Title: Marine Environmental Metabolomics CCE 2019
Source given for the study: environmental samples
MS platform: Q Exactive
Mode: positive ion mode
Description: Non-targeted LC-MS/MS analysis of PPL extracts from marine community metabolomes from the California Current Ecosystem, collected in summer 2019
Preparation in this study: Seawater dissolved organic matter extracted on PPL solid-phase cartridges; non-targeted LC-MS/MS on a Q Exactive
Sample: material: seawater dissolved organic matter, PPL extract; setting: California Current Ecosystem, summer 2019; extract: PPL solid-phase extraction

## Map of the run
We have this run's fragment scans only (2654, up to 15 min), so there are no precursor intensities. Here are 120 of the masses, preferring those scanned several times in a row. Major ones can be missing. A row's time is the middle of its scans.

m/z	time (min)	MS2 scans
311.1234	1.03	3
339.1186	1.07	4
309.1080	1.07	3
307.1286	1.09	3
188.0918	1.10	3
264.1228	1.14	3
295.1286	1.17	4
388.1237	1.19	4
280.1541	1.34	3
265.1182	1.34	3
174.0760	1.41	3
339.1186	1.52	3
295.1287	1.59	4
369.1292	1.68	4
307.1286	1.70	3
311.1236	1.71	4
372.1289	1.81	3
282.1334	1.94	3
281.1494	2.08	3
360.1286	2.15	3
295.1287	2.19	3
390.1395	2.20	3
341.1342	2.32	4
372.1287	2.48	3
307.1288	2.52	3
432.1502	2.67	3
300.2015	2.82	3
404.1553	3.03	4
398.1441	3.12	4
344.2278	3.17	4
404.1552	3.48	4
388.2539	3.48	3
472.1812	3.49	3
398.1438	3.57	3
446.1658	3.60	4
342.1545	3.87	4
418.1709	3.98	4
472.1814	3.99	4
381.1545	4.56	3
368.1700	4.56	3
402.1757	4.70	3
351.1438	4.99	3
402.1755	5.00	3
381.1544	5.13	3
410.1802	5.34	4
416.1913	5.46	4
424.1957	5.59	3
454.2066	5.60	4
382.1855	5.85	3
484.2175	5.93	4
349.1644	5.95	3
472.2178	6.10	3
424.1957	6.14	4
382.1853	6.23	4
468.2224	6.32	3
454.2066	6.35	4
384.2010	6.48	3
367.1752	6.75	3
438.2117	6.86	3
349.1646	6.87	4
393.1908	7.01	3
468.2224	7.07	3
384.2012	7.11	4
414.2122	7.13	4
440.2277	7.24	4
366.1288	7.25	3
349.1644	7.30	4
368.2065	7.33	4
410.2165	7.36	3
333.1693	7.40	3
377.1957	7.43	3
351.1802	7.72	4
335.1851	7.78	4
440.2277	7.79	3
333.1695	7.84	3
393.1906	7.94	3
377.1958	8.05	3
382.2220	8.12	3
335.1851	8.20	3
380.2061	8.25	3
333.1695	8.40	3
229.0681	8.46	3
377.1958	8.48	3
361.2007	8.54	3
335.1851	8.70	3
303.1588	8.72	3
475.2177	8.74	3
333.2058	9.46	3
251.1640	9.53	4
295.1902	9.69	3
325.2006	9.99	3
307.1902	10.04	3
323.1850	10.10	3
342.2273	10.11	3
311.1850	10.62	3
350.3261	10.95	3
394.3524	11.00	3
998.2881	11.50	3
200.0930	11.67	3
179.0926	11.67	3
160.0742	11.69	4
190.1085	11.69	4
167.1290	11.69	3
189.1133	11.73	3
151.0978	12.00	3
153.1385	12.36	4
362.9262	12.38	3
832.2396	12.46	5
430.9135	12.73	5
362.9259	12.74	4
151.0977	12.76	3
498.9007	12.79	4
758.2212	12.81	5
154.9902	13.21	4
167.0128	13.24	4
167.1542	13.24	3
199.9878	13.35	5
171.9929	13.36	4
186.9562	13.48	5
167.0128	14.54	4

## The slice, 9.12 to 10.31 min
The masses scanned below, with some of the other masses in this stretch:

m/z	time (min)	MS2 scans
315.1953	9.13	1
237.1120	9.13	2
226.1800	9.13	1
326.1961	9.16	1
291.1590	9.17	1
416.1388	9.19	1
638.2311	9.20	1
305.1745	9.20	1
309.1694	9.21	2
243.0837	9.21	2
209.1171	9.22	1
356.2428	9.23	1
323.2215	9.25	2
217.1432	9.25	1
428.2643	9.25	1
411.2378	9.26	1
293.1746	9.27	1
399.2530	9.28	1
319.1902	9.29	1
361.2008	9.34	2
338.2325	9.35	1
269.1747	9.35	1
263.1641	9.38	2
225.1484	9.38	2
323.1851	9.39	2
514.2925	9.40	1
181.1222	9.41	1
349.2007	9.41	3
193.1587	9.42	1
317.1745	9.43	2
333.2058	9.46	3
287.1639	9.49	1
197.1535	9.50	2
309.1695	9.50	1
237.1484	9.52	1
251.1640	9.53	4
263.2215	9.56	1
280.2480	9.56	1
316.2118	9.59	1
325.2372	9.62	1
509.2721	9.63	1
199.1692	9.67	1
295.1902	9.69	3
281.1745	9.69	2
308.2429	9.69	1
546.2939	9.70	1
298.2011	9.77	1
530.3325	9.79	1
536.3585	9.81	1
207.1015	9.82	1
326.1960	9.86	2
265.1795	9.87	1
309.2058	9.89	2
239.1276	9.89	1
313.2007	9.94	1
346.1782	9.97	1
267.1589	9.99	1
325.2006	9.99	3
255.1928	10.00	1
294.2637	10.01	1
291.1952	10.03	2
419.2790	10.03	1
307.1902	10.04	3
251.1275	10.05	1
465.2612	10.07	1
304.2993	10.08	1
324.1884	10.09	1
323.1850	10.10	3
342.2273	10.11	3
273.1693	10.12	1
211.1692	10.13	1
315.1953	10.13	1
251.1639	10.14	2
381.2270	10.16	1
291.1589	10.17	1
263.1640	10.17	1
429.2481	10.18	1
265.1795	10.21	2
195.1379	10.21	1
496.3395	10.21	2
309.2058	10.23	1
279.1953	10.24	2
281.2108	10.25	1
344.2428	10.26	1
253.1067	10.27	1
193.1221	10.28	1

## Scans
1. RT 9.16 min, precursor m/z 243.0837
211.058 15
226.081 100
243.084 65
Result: Tentative composition C15H15OS+.
Candidates for C15H14OS [M+H]+, with the chance of each:
  2-ethyl-8-methyldibenzothiophene 5-oxide, CCc1ccc2c(c1)-c1cc(C)ccc1S2=O 0.15
  9,9-dimethylthioxanthene 10-oxide, CC1(C)c2ccccc2S(=O)c2ccccc21 0.11
  3-ethyl-7-methyldibenzothiophene 5-oxide, CCc1ccc2c(c1)S(=O)c1cc(C)ccc1-2 0.04
  something else 0.70
Peak formulas, by exact mass:
  211.058 = C14H11S+ loss of CH4O
  226.081 = C15H14S+•
  243.084 = precursor

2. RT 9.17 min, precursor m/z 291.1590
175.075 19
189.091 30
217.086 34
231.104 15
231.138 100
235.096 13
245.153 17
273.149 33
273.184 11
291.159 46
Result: The ion is C17H23O4+.
Peak formulas, by exact mass:
  175.075 = C11H11O2+
  189.091 = C12H13O2+
  217.086 = C13H13O3+ loss of C4H10O
  231.138 = C15H19O2+ loss of C2H4O2
  235.096 = C13H15O4+ loss of C4H8
  245.153 = C16H21O2+ loss of CH2O2
  273.149 = C17H21O3+ loss of H2O
  291.159 = precursor

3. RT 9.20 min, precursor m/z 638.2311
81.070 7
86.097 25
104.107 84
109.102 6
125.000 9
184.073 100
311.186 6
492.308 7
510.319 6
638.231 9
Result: Low-mass fragments fit 109.102 C8H13+, 104.107 C5H14NO+, 86.097 C5H12N+, 81.070 C6H9+. Possible markers: 104.107 (choline). Formula: undetermined. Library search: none.

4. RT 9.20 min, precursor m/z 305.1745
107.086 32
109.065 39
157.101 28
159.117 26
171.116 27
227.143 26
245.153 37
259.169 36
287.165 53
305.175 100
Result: The ion is C18H25O4+.
Peak formulas, by exact mass:
  107.086 = C8H11+
  109.065 = C7H9O+
  157.101 = C12H13+
  159.117 = C12H15+
  171.116 = C13H15+
  227.143 = C16H19O+ loss of C2H6O3
  245.153 = C16H21O2+ loss of C2H4O2
  259.169 = C17H23O2+ loss of CH2O2
  287.165 = C18H23O3+ loss of H2O
  305.175 = precursor

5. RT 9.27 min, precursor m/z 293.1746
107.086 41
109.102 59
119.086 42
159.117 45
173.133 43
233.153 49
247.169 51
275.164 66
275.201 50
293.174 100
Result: The ion is C17H25O4+.
Peak formulas, by exact mass:
  107.086 = C8H11+
  109.102 = C8H13+
  119.086 = C9H11+
  159.117 = C12H15+
  173.133 = C13H17+
  233.153 = C15H21O2+ loss of C2H4O2
  247.169 = C16H23O2+ loss of CH2O2
  275.164 = C17H23O3+ loss of H2O
  293.174 = precursor

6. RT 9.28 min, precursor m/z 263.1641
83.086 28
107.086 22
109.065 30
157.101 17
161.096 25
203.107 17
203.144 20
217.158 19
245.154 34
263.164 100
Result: Level 3: related to the [M+H]+ ion of parthenolide, C=C1C(=O)OC2C1CCC(C)=CCCC1(C)OC21, with +CH2 (+14.0157 Da). Formula C16H22O3, [M+H]+. The formula is firmer than the structure.
Peak formulas, by exact mass:
  83.086 = C6H11+
  107.086 = C8H11+
  109.065 = C7H9O+
  157.101 = C12H13+
  161.096 = C11H13O+
  203.107 = C13H15O2+ loss of C3H8O
  203.144 = C14H19O+ loss of C2H4O2
  217.158 = C15H21O+ loss of CH2O2
  245.154 = C16H21O2+ loss of H2O
  263.164 = precursor

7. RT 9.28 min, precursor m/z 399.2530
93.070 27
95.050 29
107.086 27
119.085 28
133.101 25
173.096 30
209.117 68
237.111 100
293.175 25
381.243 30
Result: C25H35O4+; most likely C25H34O4 as [M+H]+. No structure assigned.
Candidates for C25H34O4 [M+H]+, with the chance of each:
  CC(=CC=CC(C)CCC=C(C)CC1OC(=O)C(C)=C1O)CCCc1ccoc1 0.37
  isopalinurin, CC(=CCCc1ccoc1)CCCC(C)C=CC=C(C)CC1OC(=O)C(C)=C1O 0.05
  something else 0.58
Peak formulas, by exact mass:
  93.070 = C7H9+
  95.050 = C6H7O+
  107.086 = C8H11+
  119.085 = C9H11+
  133.101 = C10H13+
  173.096 = C12H13O+
  209.117 = C12H17O3+
  293.175 = C17H25O4+
  381.243 = C25H33O3+ loss of H2O

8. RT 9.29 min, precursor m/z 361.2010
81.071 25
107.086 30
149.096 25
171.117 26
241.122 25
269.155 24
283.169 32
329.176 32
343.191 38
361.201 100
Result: The ion is C21H29O5+.
Peak formulas, by exact mass:
  81.071 = C6H9+
  107.086 = C8H11+
  149.096 = C10H13O+
  171.117 = C13H15+
  241.122 = C16H17O2+
  269.155 = C18H21O2+ loss of C3H8O3
  283.169 = C19H23O2+ loss of C2H6O3
  329.176 = C20H25O4+ loss of CH4O
  343.191 = C21H27O4+ loss of H2O
  361.201 = precursor

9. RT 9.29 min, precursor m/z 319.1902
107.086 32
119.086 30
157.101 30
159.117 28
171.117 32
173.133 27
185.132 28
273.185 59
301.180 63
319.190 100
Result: The ion is C19H27O4+.
Peak formulas, by exact mass:
  107.086 = C8H11+
  119.086 = C9H11+
  157.101 = C12H13+
  159.117 = C12H15+
  171.117 = C13H15+
  173.133 = C13H17+
  185.132 = C14H17+
  273.185 = C18H25O2+ loss of CH2O2
  301.180 = C19H25O3+ loss of H2O
  319.190 = precursor

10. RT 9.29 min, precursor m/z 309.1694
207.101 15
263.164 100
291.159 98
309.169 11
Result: C17H25O5+; most likely C17H24O5 as [M+H]+. No structure assigned.
Peak formulas, by exact mass:
  207.101 = C12H15O3+
  263.164 = C16H23O3+ loss of CH2O2
  291.159 = C17H23O4+ loss of H2O
  309.169 = precursor

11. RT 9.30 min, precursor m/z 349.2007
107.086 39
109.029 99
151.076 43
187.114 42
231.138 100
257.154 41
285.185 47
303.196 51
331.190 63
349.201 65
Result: C20H29O5+; most likely C20H28O5 as [M+H]+. No structure assigned.
Peak formulas, by exact mass:
  107.086 = C8H11+
  109.029 = C6H5O2+
  151.076 = C9H11O2+
  231.138 = C15H19O2+
  257.154 = C17H21O2+ loss of C3H8O3
  285.185 = C19H25O2+ loss of CH2O2 + H2O
  303.196 = C19H27O3+ loss of CH2O2
  331.190 = C20H27O4+ loss of H2O
  349.201 = precursor

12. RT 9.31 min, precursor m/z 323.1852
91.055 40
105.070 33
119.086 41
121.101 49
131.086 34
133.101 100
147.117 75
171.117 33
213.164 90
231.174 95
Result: C18H27O5+; most likely C18H26O5 as [M+H]+. No structure assigned.
Peak formulas, by exact mass:
  91.055 = C7H7+
  105.070 = C8H9+
  119.086 = C9H11+
  121.101 = C9H13+
  131.086 = C10H11+
  133.101 = C10H13+
  147.117 = C11H15+
  171.117 = C13H15+
  213.164 = C16H21+
  231.174 = C16H23O+ loss of C2H4O4

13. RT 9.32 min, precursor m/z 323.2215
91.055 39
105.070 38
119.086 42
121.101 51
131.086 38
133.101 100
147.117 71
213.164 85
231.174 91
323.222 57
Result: The ion is C19H31O4+.
Peak formulas, by exact mass:
  91.055 = C7H7+
  105.070 = C8H9+
  119.086 = C9H11+
  121.101 = C9H13+
  131.086 = C10H11+
  133.101 = C10H13+
  147.117 = C11H15+
  213.164 = C16H21+
  231.174 = C16H23O+ loss of C3H8O3
  323.222 = precursor

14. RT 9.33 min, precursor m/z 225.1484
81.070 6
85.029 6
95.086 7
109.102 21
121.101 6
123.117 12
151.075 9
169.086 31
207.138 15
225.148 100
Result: C13H21O3+; most likely C13H20O3 as [M+H]+. No structure assigned.
Peak formulas, by exact mass:
  81.070 = C6H9+
  85.029 = C4H5O2+
  95.086 = C7H11+
  109.102 = C8H13+
  121.101 = C9H13+
  123.117 = C9H15+
  151.075 = C9H11O2+ loss of C4H10O
  169.086 = C9H13O3+ loss of C4H8
  207.138 = C13H19O2+ loss of H2O
  225.148 = precursor

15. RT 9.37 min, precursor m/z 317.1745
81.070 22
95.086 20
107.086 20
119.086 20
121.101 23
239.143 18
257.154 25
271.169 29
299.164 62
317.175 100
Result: The ion is C19H25O4+.
Peak formulas, by exact mass:
  81.070 = C6H9+
  95.086 = C7H11+
  107.086 = C8H11+
  119.086 = C9H11+
  121.101 = C9H13+
  239.143 = C17H19O+ loss of C2H6O3
  257.154 = C17H21O2+ loss of C2H4O2
  271.169 = C18H23O2+ loss of CH2O2
  299.164 = C19H23O3+ loss of H2O
  317.175 = precursor

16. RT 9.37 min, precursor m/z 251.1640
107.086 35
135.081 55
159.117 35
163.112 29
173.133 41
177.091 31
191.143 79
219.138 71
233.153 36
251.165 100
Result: The ion is C15H23O3+.
Peak formulas, by exact mass:
  107.086 = C8H11+
  135.081 = C9H11O+
  159.117 = C12H15+ loss of C3H8O3
  163.112 = C11H15O+ loss of C4H8O2
  173.133 = C13H17+ loss of C2H6O3
  177.091 = C11H13O2+ loss of C4H10O
  191.143 = C13H19O+ loss of C2H4O2
  219.138 = C14H19O2+ loss of CH4O
  233.153 = C15H21O2+ loss of H2O
  251.165 = precursor

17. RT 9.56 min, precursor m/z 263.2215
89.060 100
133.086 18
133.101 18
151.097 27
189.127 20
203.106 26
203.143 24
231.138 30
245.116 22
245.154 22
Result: Tentatively 2-[2-(2-octoxyethoxy)ethoxy]ethanol, CCCCCCCCOCCOCCOCCO or a related isomer (C14H30O4, [M+H]+).

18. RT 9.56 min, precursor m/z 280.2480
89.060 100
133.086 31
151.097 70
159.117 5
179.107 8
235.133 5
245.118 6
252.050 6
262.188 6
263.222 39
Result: Appears at about the same time as scan 17, and the two masses fit one molecule, C14H30O4, as [M+H]+ there and [M+NH4]+ here. Tentatively 2-[2-(2-octoxyethoxy)ethoxy]ethanol, CCCCCCCCOCCOCCOCCO or a related isomer (C14H30O4, [M+NH4]+). Likely class: Organooxygen compounds.
Candidates for C14H30O4 [M+NH4]+, with the chance of each:
  2-[2-(2-octoxyethoxy)ethoxy]ethanol, CCCCCCCCOCCOCCOCCO 0.43
  something else 0.57
Peak formulas, by exact mass:
  151.097 = C6H15O4+
  263.222 = C14H31O4+ loss of NH3

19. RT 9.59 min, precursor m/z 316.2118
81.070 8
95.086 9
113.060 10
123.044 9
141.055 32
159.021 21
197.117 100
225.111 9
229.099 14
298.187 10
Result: C16H30NO5+; most likely C16H26O5 as [M+NH4]+. No structure assigned.
Peak formulas, by exact mass:
  81.070 = C6H9+
  95.086 = C7H11+
  113.060 = C6H9O2+
  123.044 = C7H7O2+
  141.055 = C7H9O3+
  197.117 = C11H17O3+

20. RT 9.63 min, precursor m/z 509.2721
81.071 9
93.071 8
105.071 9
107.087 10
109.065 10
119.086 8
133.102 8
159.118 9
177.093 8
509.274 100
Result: Tentative composition C25H42NaO9+. Another ion of the same compound would help confirm this.
Peak formulas, by exact mass:
  81.071 = C6H9+
  93.071 = C7H9+
  105.071 = C8H9+
  107.087 = C8H11+
  109.065 = C7H9O+
  119.086 = C9H11+
  133.102 = C10H13+
  159.118 = C12H15+
  509.274 = precursor

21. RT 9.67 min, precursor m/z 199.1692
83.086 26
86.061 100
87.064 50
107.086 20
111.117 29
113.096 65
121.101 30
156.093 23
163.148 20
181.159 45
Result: C12H23O2+; most likely C12H22O2 as [M+H]+. No structure assigned.
Peak formulas, by exact mass:
  83.086 = C6H11+
  107.086 = C8H11+
  111.117 = C8H15+ loss of C4H8O2
  113.096 = C7H13O+ loss of C5H10O
  121.101 = C9H13+
  163.148 = C12H19+ loss of 2 H2O
  181.159 = C12H21O+ loss of H2O

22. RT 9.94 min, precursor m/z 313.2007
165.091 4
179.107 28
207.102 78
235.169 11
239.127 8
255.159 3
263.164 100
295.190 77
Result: The ion is C17H29O5+.
Peak formulas, by exact mass:
  179.107 = C11H15O2+
  235.169 = C15H23O2+ loss of C2H6O3
  263.164 = C16H23O3+
  295.190 = C17H27O4+ loss of H2O

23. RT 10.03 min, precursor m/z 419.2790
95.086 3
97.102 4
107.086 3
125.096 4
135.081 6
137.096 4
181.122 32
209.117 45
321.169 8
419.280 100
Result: The ion is C25H39O5+.
Peak formulas, by exact mass:
  95.086 = C7H11+
  97.102 = C7H13+
  107.086 = C8H11+
  125.096 = C8H13O+
  135.081 = C9H11O+
  137.096 = C9H13O+
  181.122 = C11H17O2+
  209.117 = C12H17O3+
  321.169 = C18H25O5+ loss of C7H14
  419.280 = precursor

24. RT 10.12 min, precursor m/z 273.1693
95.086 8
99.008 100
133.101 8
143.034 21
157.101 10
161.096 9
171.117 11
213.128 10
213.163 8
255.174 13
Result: C14H25O5+; most likely C14H24O5 as [M+H]+. No structure assigned.
Peak formulas, by exact mass:
  95.086 = C7H11+
  99.008 = C4H3O3+
  133.101 = C10H13+
  143.034 = C6H7O4+
  157.101 = C12H13+
  161.096 = C11H13O+
  171.117 = C13H15+

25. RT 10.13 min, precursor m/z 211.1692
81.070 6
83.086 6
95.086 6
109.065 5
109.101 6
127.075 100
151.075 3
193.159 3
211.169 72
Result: C13H23O2+; most likely C13H22O2 as [M+H]+. No structure assigned.
Peak formulas, by exact mass:
  81.070 = C6H9+
  83.086 = C6H11+
  95.086 = C7H11+
  109.065 = C7H9O+
  109.101 = C8H13+
  127.075 = C7H11O2+ loss of C6H12
  211.169 = precursor

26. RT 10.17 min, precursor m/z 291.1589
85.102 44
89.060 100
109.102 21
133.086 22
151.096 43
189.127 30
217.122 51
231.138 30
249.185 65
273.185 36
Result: Mass differences fit C2H4O2 to 231.138. Low-mass fragments fit 133.086 C6H13O3+, 109.102 C8H13+, 89.060 C4H9O2+, 85.102 C6H13+. Possible markers: 133.086 (polyethylene glycol unit), 89.060 (polyethylene glycol unit). Formula: undetermined. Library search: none.

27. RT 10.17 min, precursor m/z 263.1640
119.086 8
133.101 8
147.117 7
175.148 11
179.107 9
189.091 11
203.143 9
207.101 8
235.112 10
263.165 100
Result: The ion is C16H23O3+.
Peak formulas, by exact mass:
  119.086 = C9H11+
  133.101 = C10H13+
  147.117 = C11H15+
  175.148 = C13H19+ loss of C3H4O3
  179.107 = C11H15O2+ loss of C5H8O
  189.091 = C12H13O2+ loss of C4H10O
  203.143 = C14H19O+ loss of C2H4O2
  207.101 = C12H15O3+ loss of C4H8
  263.165 = precursor

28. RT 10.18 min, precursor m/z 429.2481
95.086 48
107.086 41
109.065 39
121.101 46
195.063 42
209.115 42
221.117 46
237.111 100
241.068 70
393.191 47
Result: Tentative composition C22H37O8+. A better scan would help confirm this.
Peak formulas, by exact mass:
  95.086 = C7H11+
  107.086 = C8H11+
  109.065 = C7H9O+
  121.101 = C9H13+

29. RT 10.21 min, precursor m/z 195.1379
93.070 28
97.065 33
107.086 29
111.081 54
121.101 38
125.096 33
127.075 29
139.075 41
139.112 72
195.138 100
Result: The ion is C12H19O2+.
Peak formulas, by exact mass:
  93.070 = C7H9+
  97.065 = C6H9O+ loss of C6H10O
  107.086 = C8H11+ loss of C4H8O2
  111.081 = C7H11O+ loss of C5H8O
  121.101 = C9H13+ loss of C3H6O2
  125.096 = C8H13O+ loss of C4H6O
  127.075 = C7H11O2+ loss of C5H8
  139.075 = C8H11O2+ loss of C4H8
  139.112 = C9H15O+ loss of C3H4O
  195.138 = precursor

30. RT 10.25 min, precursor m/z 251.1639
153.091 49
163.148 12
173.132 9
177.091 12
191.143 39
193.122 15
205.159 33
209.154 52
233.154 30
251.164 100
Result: C15H23O3+; most likely C15H22O3 as [M+H]+. No structure assigned.
Peak formulas, by exact mass:
  153.091 = C9H13O2+ loss of C6H10O
  163.148 = C12H19+ loss of C3H4O3
  173.132 = C13H17+ loss of C2H6O3
  177.091 = C11H13O2+ loss of C4H10O
  191.143 = C13H19O+ loss of C2H4O2
  193.122 = C12H17O2+ loss of C3H6O
  205.159 = C14H21O+ loss of CH2O2
  209.154 = C13H21O2+ loss of C2H2O
  233.154 = C15H21O2+ loss of H2O
  251.164 = precursor

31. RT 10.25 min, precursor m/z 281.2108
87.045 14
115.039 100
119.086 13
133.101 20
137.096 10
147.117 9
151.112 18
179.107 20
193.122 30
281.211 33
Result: The ion is C17H29O3+.
Peak formulas, by exact mass:
  87.045 = C4H7O2+
  115.039 = C5H7O3+
  119.086 = C9H11+
  133.101 = C10H13+
  137.096 = C9H13O+
  147.117 = C11H15+
  151.112 = C10H15O+
  179.107 = C11H15O2+
  193.122 = C12H17O2+ loss of C5H12O
  281.211 = precursor

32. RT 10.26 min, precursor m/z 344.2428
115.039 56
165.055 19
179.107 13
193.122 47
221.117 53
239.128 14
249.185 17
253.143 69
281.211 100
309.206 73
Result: C18H34NO5+; most likely C18H30O5 as [M+NH4]+. No structure assigned.
Peak formulas, by exact mass:
  115.039 = C5H7O3+
  165.055 = C9H9O3+
  179.107 = C11H15O2+
  249.185 = C16H25O2+
  281.211 = C17H29O3+ loss of CH5NO2
  309.206 = C18H29O4+ loss of H2O + NH3

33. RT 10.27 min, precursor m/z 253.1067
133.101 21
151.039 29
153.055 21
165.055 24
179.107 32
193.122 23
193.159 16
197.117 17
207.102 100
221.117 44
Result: C13H17O5+; most likely C13H16O5 as [M+H]+. No structure assigned.
Peak formulas, by exact mass:
  133.101 = C10H13+
  151.039 = C8H7O3+
  153.055 = C8H9O3+
  165.055 = C9H9O3+ loss of C4H8O2
  179.107 = C11H15O2+ loss of C2H2O3
  197.117 = C11H17O3+ loss of C2O2
  207.102 = C12H15O3+ loss of CH2O2

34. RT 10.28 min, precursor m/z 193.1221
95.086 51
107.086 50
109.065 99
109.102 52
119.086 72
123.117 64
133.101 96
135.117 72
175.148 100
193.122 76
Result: The ion is C12H17O2+.
Peak formulas, by exact mass:
  95.086 = C7H11+ loss of C5H6O2
  107.086 = C8H11+ loss of C4H6O2
  109.065 = C7H9O+ loss of C5H8O
  109.102 = C8H13+ loss of C4H4O2
  119.086 = C9H11+ loss of C3H6O2
  123.117 = C9H15+ loss of C3H2O2
  133.101 = C10H13+ loss of C2H4O2
  135.117 = C10H15+ loss of C2H2O2
  193.122 = precursor

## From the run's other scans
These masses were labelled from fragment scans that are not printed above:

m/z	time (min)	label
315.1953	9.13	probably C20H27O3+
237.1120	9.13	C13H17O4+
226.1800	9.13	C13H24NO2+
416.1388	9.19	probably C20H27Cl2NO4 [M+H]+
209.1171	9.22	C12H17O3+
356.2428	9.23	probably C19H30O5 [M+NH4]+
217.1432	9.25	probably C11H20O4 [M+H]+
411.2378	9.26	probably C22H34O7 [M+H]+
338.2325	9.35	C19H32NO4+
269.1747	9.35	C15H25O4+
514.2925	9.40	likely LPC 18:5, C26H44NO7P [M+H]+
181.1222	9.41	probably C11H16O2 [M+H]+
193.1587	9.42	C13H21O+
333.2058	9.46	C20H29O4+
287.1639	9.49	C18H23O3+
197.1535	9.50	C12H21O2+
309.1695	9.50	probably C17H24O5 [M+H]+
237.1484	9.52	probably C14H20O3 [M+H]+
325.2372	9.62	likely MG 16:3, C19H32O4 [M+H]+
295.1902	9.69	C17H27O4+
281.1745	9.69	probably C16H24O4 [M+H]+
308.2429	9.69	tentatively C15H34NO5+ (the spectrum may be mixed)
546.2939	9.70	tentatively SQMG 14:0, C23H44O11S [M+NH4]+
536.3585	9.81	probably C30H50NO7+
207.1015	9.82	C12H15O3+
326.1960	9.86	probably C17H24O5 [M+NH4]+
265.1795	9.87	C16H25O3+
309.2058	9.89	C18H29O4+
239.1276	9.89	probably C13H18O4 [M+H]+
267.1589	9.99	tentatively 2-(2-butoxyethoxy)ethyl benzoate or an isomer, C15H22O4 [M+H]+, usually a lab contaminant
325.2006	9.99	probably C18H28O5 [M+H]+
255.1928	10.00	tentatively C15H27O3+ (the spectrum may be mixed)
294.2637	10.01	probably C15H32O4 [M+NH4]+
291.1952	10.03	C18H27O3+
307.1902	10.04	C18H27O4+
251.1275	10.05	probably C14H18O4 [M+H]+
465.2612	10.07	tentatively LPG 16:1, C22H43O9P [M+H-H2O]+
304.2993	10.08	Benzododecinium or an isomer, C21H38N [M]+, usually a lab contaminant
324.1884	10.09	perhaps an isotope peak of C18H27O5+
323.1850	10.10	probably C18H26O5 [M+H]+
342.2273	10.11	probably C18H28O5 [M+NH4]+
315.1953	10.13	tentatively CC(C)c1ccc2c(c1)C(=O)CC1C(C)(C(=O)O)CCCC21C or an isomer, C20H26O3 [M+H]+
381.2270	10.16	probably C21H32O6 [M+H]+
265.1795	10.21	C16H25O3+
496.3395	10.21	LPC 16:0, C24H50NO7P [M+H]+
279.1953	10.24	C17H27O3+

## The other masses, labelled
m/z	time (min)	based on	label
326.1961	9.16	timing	probably [M+NH4]+ of the molecule that gives 309.1694 (C17H24O5)
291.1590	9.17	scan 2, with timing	probably [M+H-H2O]+ of the molecule that gives 309.1694 (C17H24O5)
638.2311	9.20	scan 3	no label
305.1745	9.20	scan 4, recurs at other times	C18H25O4+ (perhaps background, or a peak's tail)
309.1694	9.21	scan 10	probably C17H24O5 [M+H]+
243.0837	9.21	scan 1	tentatively C15H15OS+
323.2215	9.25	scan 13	C19H31O4+
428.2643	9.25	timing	probably [M+NH4]+ of the molecule that gives 411.2378 (C22H34O7)
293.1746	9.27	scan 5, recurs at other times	C17H25O4+ (perhaps background, or a peak's tail)
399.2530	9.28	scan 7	probably C25H34O4 [M+H]+
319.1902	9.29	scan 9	C19H27O4+
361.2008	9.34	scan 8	C21H29O5+
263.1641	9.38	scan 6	probably C16H22O3 [M+H]+
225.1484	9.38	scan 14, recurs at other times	probably C13H20O3 [M+H]+ (perhaps background, or a peak's tail)
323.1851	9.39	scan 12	probably C18H26O5 [M+H]+
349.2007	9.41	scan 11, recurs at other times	probably C20H28O5 [M+H]+ (perhaps background, or a peak's tail)
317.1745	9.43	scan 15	C19H25O4+
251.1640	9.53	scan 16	C15H23O3+
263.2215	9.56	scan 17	tentatively 2-[2-(2-octoxyethoxy)ethoxy]ethanol or an isomer, C14H30O4 [M+H]+, usually a lab contaminant
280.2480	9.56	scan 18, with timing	probably [M+NH4]+ of the molecule that gives 263.2215 (tentatively 2-[2-(2-octoxyethoxy)ethoxy]ethanol or an isomer), usually a lab contaminant
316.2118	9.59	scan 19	probably C16H26O5 [M+NH4]+
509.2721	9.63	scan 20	tentatively C25H42NaO9+
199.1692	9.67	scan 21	probably C12H22O2 [M+H]+
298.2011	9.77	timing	probably [M+NH4]+ of the molecule that gives 281.1745 (C16H24O4)
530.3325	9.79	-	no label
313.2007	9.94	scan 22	C17H29O5+
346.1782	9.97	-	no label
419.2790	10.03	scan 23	C25H39O5+
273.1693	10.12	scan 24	probably C14H24O5 [M+H]+
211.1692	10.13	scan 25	probably C13H22O2 [M+H]+
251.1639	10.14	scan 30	probably C15H22O3 [M+H]+
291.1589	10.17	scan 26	no label
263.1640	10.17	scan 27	C16H23O3+
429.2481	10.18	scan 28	tentatively C22H37O8+
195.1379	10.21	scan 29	C12H19O2+
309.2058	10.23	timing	probably [M+H-H2O]+ of the molecule that gives 344.2428 (C18H30O5)
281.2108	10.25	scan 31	C17H29O3+
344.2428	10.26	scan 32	probably C18H30O5 [M+NH4]+
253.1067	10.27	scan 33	probably C13H16O5 [M+H]+
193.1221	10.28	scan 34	C12H17O2+

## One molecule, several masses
- At 9.21 min, 3 masses probably come from one molecule, C17H24O5: 309.1694 [M+H]+, 326.1961 [M+NH4]+ and 291.1590 [M+H-H2O]+.
- At 9.26 min, 2 masses probably come from one molecule, C22H34O7: 411.2378 [M+H]+ and 428.2643 [M+NH4]+.
- At 9.56 min, 2 masses probably come from one molecule, tentatively 2-[2-(2-octoxyethoxy)ethoxy]ethanol or an isomer (C14H30O4), usually a lab contaminant: 263.2215 [M+H]+ and 280.2480 [M+NH4]+.
- At 9.69 min, 2 masses probably come from one molecule, C16H24O4: 281.1745 [M+H]+ and 298.2011 [M+NH4]+.
- At 10.26 min, 2 masses probably come from one molecule, C18H30O5: 344.2428 [M+NH4]+ and 309.2058 [M+H-H2O]+.